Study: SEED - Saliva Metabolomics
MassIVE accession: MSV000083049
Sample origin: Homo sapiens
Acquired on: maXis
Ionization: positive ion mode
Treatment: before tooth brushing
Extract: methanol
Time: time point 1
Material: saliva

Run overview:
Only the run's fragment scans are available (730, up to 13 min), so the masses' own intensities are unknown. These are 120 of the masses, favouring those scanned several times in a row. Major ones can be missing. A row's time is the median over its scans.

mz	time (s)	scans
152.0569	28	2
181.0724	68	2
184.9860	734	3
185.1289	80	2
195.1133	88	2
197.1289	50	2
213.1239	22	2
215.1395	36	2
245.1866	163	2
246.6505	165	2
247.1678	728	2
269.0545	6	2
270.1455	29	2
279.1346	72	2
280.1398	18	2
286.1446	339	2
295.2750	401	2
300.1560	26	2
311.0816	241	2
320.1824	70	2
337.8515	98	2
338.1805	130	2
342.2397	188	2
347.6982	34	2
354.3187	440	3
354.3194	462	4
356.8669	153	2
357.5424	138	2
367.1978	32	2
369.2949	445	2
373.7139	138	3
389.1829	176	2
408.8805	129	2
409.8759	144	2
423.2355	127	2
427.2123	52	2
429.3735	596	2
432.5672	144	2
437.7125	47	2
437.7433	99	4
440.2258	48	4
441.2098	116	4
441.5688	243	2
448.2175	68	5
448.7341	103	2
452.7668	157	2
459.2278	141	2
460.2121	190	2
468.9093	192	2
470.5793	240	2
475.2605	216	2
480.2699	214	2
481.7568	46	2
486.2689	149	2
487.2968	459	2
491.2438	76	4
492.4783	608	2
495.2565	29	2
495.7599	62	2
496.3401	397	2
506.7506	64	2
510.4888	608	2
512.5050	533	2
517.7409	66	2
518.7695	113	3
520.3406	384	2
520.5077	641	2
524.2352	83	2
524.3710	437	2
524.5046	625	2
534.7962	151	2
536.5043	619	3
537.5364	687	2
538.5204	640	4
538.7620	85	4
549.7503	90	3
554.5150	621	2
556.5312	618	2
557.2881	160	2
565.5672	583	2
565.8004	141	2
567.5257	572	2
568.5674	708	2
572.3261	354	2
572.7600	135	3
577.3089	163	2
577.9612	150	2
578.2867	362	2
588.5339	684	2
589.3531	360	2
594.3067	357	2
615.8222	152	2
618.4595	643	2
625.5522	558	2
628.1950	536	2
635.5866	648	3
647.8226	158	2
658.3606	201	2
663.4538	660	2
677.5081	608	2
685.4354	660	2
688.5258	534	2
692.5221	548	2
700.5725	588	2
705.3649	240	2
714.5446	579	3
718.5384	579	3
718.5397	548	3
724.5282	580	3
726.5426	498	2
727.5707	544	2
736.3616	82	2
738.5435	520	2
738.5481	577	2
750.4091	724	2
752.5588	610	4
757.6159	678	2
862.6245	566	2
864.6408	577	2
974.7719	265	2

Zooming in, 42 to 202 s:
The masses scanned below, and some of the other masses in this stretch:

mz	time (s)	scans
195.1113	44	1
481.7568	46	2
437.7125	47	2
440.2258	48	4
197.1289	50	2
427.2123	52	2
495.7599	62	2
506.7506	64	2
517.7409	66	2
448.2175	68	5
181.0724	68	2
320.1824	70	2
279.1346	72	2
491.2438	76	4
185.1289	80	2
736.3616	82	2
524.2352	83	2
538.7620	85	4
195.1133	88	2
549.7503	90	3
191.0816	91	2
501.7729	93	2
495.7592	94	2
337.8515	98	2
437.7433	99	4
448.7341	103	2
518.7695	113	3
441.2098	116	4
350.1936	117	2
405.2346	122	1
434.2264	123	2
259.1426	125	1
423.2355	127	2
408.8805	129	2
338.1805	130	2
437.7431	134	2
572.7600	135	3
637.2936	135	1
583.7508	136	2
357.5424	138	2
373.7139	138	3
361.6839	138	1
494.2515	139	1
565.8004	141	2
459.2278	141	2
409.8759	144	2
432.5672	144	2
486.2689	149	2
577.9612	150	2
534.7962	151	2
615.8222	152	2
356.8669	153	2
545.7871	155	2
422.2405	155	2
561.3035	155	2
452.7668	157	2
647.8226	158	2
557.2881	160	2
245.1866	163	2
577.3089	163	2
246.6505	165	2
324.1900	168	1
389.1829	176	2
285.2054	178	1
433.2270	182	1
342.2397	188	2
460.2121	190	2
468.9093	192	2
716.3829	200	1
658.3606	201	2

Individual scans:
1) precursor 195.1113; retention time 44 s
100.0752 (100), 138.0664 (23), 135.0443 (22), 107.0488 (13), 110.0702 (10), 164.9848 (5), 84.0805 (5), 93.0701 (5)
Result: Small ions: 93.0701 C7H9+, 84.0805 C5H10N+. Formula: undetermined. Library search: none.

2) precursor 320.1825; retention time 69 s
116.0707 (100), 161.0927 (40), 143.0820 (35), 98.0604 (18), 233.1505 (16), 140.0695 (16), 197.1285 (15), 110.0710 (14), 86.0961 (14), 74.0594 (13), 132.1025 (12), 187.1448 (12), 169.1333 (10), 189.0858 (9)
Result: Likely formula C13H25N3O6 ([M+H]+, ion C13H26N3O6+).
Peaks: 233.1505 C10H21N2O4+ loss of C3H5NO2 | 197.1285 C10H17N2O2+ loss of C3H9NO4 | 187.1448 C9H19N2O2+ loss of C4H7NO4 | 169.1333 C9H17N2O+ loss of C4H9NO5 | 161.0927 C6H13N2O3+ loss of C7H13NO3 | 143.0820 C6H11N2O2+ loss of C7H15NO4 | 132.1025 C6H14NO2+ loss of C7H12N2O4 | 116.0707 C5H10NO2+ | 110.0710 C5H8N3+ | 98.0604 C5H8NO+ | 86.0961 C5H12N+ | 74.0594 C3H8NO+
Chance of each structure for C13H25N3O6 [M+H]+: Ser-Thr-Ile, CCC(C)C(NC(=O)C(NC(=O)C(N)CO)C(C)O)C(=O)O 11% | Ser-Thr-Leu, CC(C)CC(NC(=O)C(NC(=O)C(N)CO)C(C)O)C(=O)O 10% | none of these 79%

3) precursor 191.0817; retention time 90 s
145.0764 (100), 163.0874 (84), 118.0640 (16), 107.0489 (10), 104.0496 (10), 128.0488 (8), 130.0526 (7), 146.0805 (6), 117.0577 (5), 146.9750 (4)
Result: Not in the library, but it fragments like 1,5-isoquinolinediol (O=c1[nH]ccc2c(O)cccc12) offset by +29.0265 = +CH3N. So [M+H]+ of C10H10N2O2. Treat the relationship as a lead only.
Peaks: 163.0874 C9H11N2O+ loss of CO | 145.0764 C9H9N2+ loss of CH2O2 | 107.0489 C7H7O+ loss of C3H4N2O

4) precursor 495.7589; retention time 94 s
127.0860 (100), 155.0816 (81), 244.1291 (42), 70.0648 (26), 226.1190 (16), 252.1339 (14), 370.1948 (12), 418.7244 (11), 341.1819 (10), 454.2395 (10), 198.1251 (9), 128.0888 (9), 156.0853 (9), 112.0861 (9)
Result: Small ions: 112.0861 C5H10N3+, 70.0648 C4H8N+. Formula: undetermined. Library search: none.

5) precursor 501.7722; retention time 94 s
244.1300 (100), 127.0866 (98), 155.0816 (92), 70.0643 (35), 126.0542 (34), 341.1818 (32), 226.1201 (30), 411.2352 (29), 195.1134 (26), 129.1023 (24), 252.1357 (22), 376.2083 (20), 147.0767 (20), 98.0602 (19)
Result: Small ions: 70.0643 C4H8N+. Formula: undetermined. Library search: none.

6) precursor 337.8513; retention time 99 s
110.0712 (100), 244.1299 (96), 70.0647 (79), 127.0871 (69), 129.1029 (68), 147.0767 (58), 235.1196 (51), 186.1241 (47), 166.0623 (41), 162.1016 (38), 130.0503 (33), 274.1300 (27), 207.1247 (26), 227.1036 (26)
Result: Small ions: 130.0503 C5H8NO3+, 129.1029 C6H13N2O+, 127.0871 C6H11N2O+, 70.0647 C4H8N+. Formula: undetermined. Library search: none.

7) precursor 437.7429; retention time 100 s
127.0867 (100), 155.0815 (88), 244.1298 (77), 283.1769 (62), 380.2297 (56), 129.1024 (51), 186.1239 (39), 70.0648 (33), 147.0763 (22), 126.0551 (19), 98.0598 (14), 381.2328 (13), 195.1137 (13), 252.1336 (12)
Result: Small ions: 147.0763 C5H11N2O3+, 70.0648 C4H8N+. Formula: undetermined. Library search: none.

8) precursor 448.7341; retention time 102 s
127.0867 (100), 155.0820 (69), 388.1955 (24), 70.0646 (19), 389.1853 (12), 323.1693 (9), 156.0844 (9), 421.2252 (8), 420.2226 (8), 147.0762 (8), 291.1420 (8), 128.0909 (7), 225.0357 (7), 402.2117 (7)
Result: Small ions: 147.0762 C5H11N2O3+, 70.0646 C4H8N+. Formula: undetermined. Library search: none.

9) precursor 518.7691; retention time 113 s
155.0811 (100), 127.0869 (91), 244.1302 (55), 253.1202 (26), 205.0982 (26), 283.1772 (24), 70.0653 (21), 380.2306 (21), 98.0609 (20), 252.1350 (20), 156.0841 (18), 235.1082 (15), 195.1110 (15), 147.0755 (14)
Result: Small ions: 147.0755 C5H11N2O3+, 127.0869 C6H11N2O+, 98.0609 C5H8NO+, 70.0653 C4H8N+. Formula: undetermined. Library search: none.

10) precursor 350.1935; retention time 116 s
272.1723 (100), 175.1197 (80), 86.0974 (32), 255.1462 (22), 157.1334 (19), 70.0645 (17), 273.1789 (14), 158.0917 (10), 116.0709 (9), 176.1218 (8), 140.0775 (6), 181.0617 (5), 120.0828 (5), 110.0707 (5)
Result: Small ions: 158.0917 C6H12N3O2+, 116.0709 C5H10NO2+, 86.0974 C5H12N+, 70.0645 C4H8N+. Formula: undetermined. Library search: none.

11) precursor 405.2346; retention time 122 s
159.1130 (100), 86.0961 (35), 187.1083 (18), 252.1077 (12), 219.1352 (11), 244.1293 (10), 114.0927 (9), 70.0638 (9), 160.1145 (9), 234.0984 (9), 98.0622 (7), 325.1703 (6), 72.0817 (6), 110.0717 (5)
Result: Tentatively CC(C)CC(NC(=O)C(NC(=O)C(N)CO)C(C)C)C(=O)NC(CO)C(=O)O or a related isomer (C17H32N4O7, [M+H]+).
Peaks: 325.1703 C11H25N4O7+ loss of C6H8 | 252.1077 C9H18NO7+ loss of C8H15N3 | 244.1293 C10H18N3O4+ loss of C7H15NO3 | 234.0984 C9H16NO6+ loss of C8H17N3O | 219.1352 C9H19N2O4+ loss of C8H14N2O3 | 187.1083 C8H15N2O3+ | 159.1130 C7H15N2O2+ | 110.0717 C5H8N3+ | 86.0961 C5H12N+ | 72.0817 C4H10N+
Chance of each structure for C17H32N4O7 [M+H]+: CC(C)CC(NC(=O)C(NC(=O)C(N)CO)C(C)C)C(=O)NC(CO)C(=O)O 40% | CCC(C)C(NC(=O)C(NC(=O)C(N)CO)C(C)C)C(=O)NC(CO)C(=O)O (in silico) 4% | none of these 56%

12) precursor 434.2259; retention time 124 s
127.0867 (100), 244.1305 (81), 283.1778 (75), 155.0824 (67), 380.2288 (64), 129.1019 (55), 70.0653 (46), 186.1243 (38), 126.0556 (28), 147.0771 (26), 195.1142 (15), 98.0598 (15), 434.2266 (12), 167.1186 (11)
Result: Small ions: 167.1186 C9H15N2O+, 126.0556 C6H8NO2+, 70.0653 C4H8N+. Formula: undetermined. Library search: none.

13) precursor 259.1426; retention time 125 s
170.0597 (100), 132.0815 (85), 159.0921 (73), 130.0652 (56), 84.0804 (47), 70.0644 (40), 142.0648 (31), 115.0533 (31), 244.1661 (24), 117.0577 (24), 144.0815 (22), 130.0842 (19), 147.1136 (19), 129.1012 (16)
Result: Small ions: 142.0648 C10H8N+, 132.0815 C9H10N+, 130.0652 C9H8N+, 84.0804 C5H10N+, 70.0644 C4H8N+. Formula: undetermined. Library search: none.

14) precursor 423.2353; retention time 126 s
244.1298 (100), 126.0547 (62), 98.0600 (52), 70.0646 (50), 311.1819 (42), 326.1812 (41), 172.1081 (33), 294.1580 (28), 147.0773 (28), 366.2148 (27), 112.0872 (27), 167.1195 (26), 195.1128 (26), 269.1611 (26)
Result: Small ions: 70.0646 C4H8N+. Formula: undetermined. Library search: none.

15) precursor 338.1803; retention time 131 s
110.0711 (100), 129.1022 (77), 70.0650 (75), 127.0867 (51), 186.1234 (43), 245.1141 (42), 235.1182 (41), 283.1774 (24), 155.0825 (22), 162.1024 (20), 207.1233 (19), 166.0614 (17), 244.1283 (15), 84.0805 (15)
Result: Small ions: 162.1024 C9H12N3+, 84.0805 C5H10N+, 70.0650 C4H8N+. Formula: undetermined. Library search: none.

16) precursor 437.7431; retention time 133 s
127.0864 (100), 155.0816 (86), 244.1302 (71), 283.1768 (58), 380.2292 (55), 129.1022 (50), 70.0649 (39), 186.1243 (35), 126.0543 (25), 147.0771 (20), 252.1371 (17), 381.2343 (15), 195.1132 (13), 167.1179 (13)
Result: Small ions: 70.0649 C4H8N+. Formula: undetermined. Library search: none.

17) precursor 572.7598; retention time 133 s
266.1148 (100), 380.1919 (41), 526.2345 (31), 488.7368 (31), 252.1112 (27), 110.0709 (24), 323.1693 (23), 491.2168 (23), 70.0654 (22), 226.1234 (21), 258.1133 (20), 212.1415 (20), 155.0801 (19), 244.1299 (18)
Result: Small ions: 110.0709 C5H8N3+, 70.0654 C4H8N+. Formula: undetermined. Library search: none.

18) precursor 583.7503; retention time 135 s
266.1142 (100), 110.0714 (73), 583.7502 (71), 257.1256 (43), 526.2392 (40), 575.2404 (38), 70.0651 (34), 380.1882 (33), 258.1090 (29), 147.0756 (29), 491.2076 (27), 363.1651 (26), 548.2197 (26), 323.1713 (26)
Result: Small ions: 147.0756 C5H11N2O3+, 70.0651 C4H8N+. Formula: undetermined. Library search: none.

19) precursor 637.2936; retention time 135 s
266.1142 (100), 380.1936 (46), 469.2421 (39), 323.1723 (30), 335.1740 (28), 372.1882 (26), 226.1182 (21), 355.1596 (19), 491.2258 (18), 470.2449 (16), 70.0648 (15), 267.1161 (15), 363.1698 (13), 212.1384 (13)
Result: Small ions: 70.0648 C4H8N+. Candidate ion formulas, none certain: C26H45N4O14+ 0.30. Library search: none.

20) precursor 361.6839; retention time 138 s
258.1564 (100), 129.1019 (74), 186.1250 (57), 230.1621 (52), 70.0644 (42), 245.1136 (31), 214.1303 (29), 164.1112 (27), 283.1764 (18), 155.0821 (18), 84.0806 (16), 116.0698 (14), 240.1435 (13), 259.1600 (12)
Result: Small ions: 116.0698 C5H10NO2+, 84.0806 C5H10N+, 70.0644 C4H8N+. Formula: undetermined. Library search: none.

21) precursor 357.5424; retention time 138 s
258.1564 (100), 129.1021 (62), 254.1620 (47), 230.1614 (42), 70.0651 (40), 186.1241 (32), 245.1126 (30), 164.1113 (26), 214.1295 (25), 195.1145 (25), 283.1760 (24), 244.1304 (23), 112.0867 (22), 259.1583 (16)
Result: Small ions: 112.0867 C5H10N3+, 70.0651 C4H8N+. Formula: undetermined. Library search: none.

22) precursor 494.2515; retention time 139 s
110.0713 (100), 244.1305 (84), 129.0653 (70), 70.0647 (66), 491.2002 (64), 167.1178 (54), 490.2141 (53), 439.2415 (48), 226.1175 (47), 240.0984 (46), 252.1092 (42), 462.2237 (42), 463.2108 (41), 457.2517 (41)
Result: Neutral losses: CH5N to 463.2108, CH4O to 462.2237. Small ions: 129.0653 C5H9N2O2+, 70.0647 C4H8N+. Formula: undetermined. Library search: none.

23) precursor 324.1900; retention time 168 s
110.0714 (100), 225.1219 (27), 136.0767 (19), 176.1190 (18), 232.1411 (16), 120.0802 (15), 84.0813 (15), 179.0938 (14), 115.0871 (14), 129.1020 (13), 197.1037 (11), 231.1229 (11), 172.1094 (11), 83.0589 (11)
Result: Likely formula C14H27N3O4 ([M+Na]+, ion C14H27N3NaO4+). This ion alone may not settle the call.
Peaks: 232.1411 C11H19N3NaO+ loss of C3H8O3 | 225.1219 C9H18N2NaO3+ loss of C5H9NO | 197.1037 C10H15NO3+• | 176.1190 C10H14N3+ | 172.1094 C10H15NNa+ loss of C4H12N2O4 | 136.0767 C8H10NO+ | 129.1020 C6H13N2O+ loss of C8H14NNaO3 | 120.0802 C8H10N+ | 115.0871 C5H11N2O+ | 110.0714 C5H8N3+ | 84.0813 C5H10N+ | 83.0589 C2H8N2Na+

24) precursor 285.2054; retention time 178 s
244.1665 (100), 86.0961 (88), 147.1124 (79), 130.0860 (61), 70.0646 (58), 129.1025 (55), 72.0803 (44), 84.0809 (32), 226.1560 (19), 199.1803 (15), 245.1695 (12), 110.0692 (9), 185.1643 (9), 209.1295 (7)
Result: Small ions: 86.0961 C5H12N+, 84.0809 C5H10N+, 72.0803 C4H10N+, 70.0646 C4H8N+. Formula: undetermined. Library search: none.

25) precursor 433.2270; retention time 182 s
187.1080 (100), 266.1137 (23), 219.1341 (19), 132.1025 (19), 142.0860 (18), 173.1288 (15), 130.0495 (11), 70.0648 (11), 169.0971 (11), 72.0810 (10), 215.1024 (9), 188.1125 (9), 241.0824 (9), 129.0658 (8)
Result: Small ions: 132.1025 C6H14NO2+, 130.0495 C5H8NO3+, 129.0658 C5H9N2O2+, 72.0810 C4H10N+, 70.0648 C4H8N+. Formula: undetermined. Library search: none.

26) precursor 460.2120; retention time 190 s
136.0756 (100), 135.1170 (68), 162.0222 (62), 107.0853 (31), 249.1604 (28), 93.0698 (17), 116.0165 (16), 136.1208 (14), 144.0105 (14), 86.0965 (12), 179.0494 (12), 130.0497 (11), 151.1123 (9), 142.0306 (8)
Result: Ion formula C20H34N3O7S+; adduct and structure open.
Peaks: 249.1604 C14H21N2O2+ | 162.0222 C5H8NO3S+ | 151.1123 C10H15O+ | 144.0105 C5H6NO2S+ | 136.0756 C8H10NO+ | 135.1170 C10H15+ | 130.0497 C5H8NO3+ | 116.0165 C4H6NOS+ | 107.0853 C8H11+ | 93.0698 C7H9+ | 86.0965 C5H12N+

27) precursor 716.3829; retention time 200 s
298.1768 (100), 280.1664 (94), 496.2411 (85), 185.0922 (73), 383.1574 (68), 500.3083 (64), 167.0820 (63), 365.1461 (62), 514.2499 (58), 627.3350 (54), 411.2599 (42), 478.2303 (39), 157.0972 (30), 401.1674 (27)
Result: Likely formula C31H53N7O12 ([M+H]+, ion C31H54N7O12+).
Peaks: 627.3350 C28H47N6O10+ loss of C3H7NO2 | 383.1574 C16H23N4O7+ | 280.1664 C14H22N3O3+ | 185.0922 C8H13N2O3+ | 167.0820 C8H11N2O2+ | 157.0972 C7H13N2O2+

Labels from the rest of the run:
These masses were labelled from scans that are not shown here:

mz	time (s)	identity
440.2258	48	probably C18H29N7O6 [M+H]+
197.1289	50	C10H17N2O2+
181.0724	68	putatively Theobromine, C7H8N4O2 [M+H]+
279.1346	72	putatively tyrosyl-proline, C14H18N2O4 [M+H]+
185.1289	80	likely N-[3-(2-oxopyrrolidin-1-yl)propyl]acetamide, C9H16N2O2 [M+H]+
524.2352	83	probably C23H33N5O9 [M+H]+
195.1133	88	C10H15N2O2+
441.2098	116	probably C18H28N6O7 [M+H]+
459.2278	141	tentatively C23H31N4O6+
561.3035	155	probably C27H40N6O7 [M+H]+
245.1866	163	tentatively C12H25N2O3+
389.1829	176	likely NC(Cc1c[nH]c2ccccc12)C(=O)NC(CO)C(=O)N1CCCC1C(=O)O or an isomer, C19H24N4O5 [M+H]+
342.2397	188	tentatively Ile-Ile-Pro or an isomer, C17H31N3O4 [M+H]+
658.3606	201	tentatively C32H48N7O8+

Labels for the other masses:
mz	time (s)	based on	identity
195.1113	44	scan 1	not assigned
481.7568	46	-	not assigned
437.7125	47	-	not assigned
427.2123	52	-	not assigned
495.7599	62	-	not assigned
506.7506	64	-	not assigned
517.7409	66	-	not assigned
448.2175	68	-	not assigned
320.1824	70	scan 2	probably C13H25N3O6 [M+H]+
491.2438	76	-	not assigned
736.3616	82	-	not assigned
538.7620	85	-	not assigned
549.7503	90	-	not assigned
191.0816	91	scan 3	probably C10H10N2O2 [M+H]+
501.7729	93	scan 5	not assigned
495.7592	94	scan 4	not assigned
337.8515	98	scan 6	not assigned
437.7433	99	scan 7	not assigned
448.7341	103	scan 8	not assigned
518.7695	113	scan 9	not assigned
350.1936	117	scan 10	not assigned
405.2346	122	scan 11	tentatively CC(C)CC(NC(=O)C(NC(=O)C(N)CO)C(C)C)C(=O)NC(CO)C(=O)O or an isomer, C17H32N4O7 [M+H]+
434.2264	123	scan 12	not assigned
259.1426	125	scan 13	not assigned
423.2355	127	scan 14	not assigned
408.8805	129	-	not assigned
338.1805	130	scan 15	not assigned
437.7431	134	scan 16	not assigned
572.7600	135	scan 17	not assigned
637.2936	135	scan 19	not assigned
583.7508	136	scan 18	not assigned
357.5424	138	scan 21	not assigned
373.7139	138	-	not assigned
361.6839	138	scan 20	not assigned
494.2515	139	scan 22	not assigned
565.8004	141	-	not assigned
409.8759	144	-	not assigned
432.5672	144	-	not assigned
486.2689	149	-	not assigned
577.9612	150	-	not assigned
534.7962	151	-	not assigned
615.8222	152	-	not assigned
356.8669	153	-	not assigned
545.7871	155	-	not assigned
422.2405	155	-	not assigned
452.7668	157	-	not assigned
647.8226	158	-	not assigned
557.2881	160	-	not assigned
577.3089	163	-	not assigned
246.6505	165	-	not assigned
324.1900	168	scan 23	probably C14H27N3O4 [M+Na]+
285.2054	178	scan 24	not assigned
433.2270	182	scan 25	not assigned
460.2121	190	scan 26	C20H34N3O7S+
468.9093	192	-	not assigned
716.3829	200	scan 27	probably C31H53N7O12 [M+H]+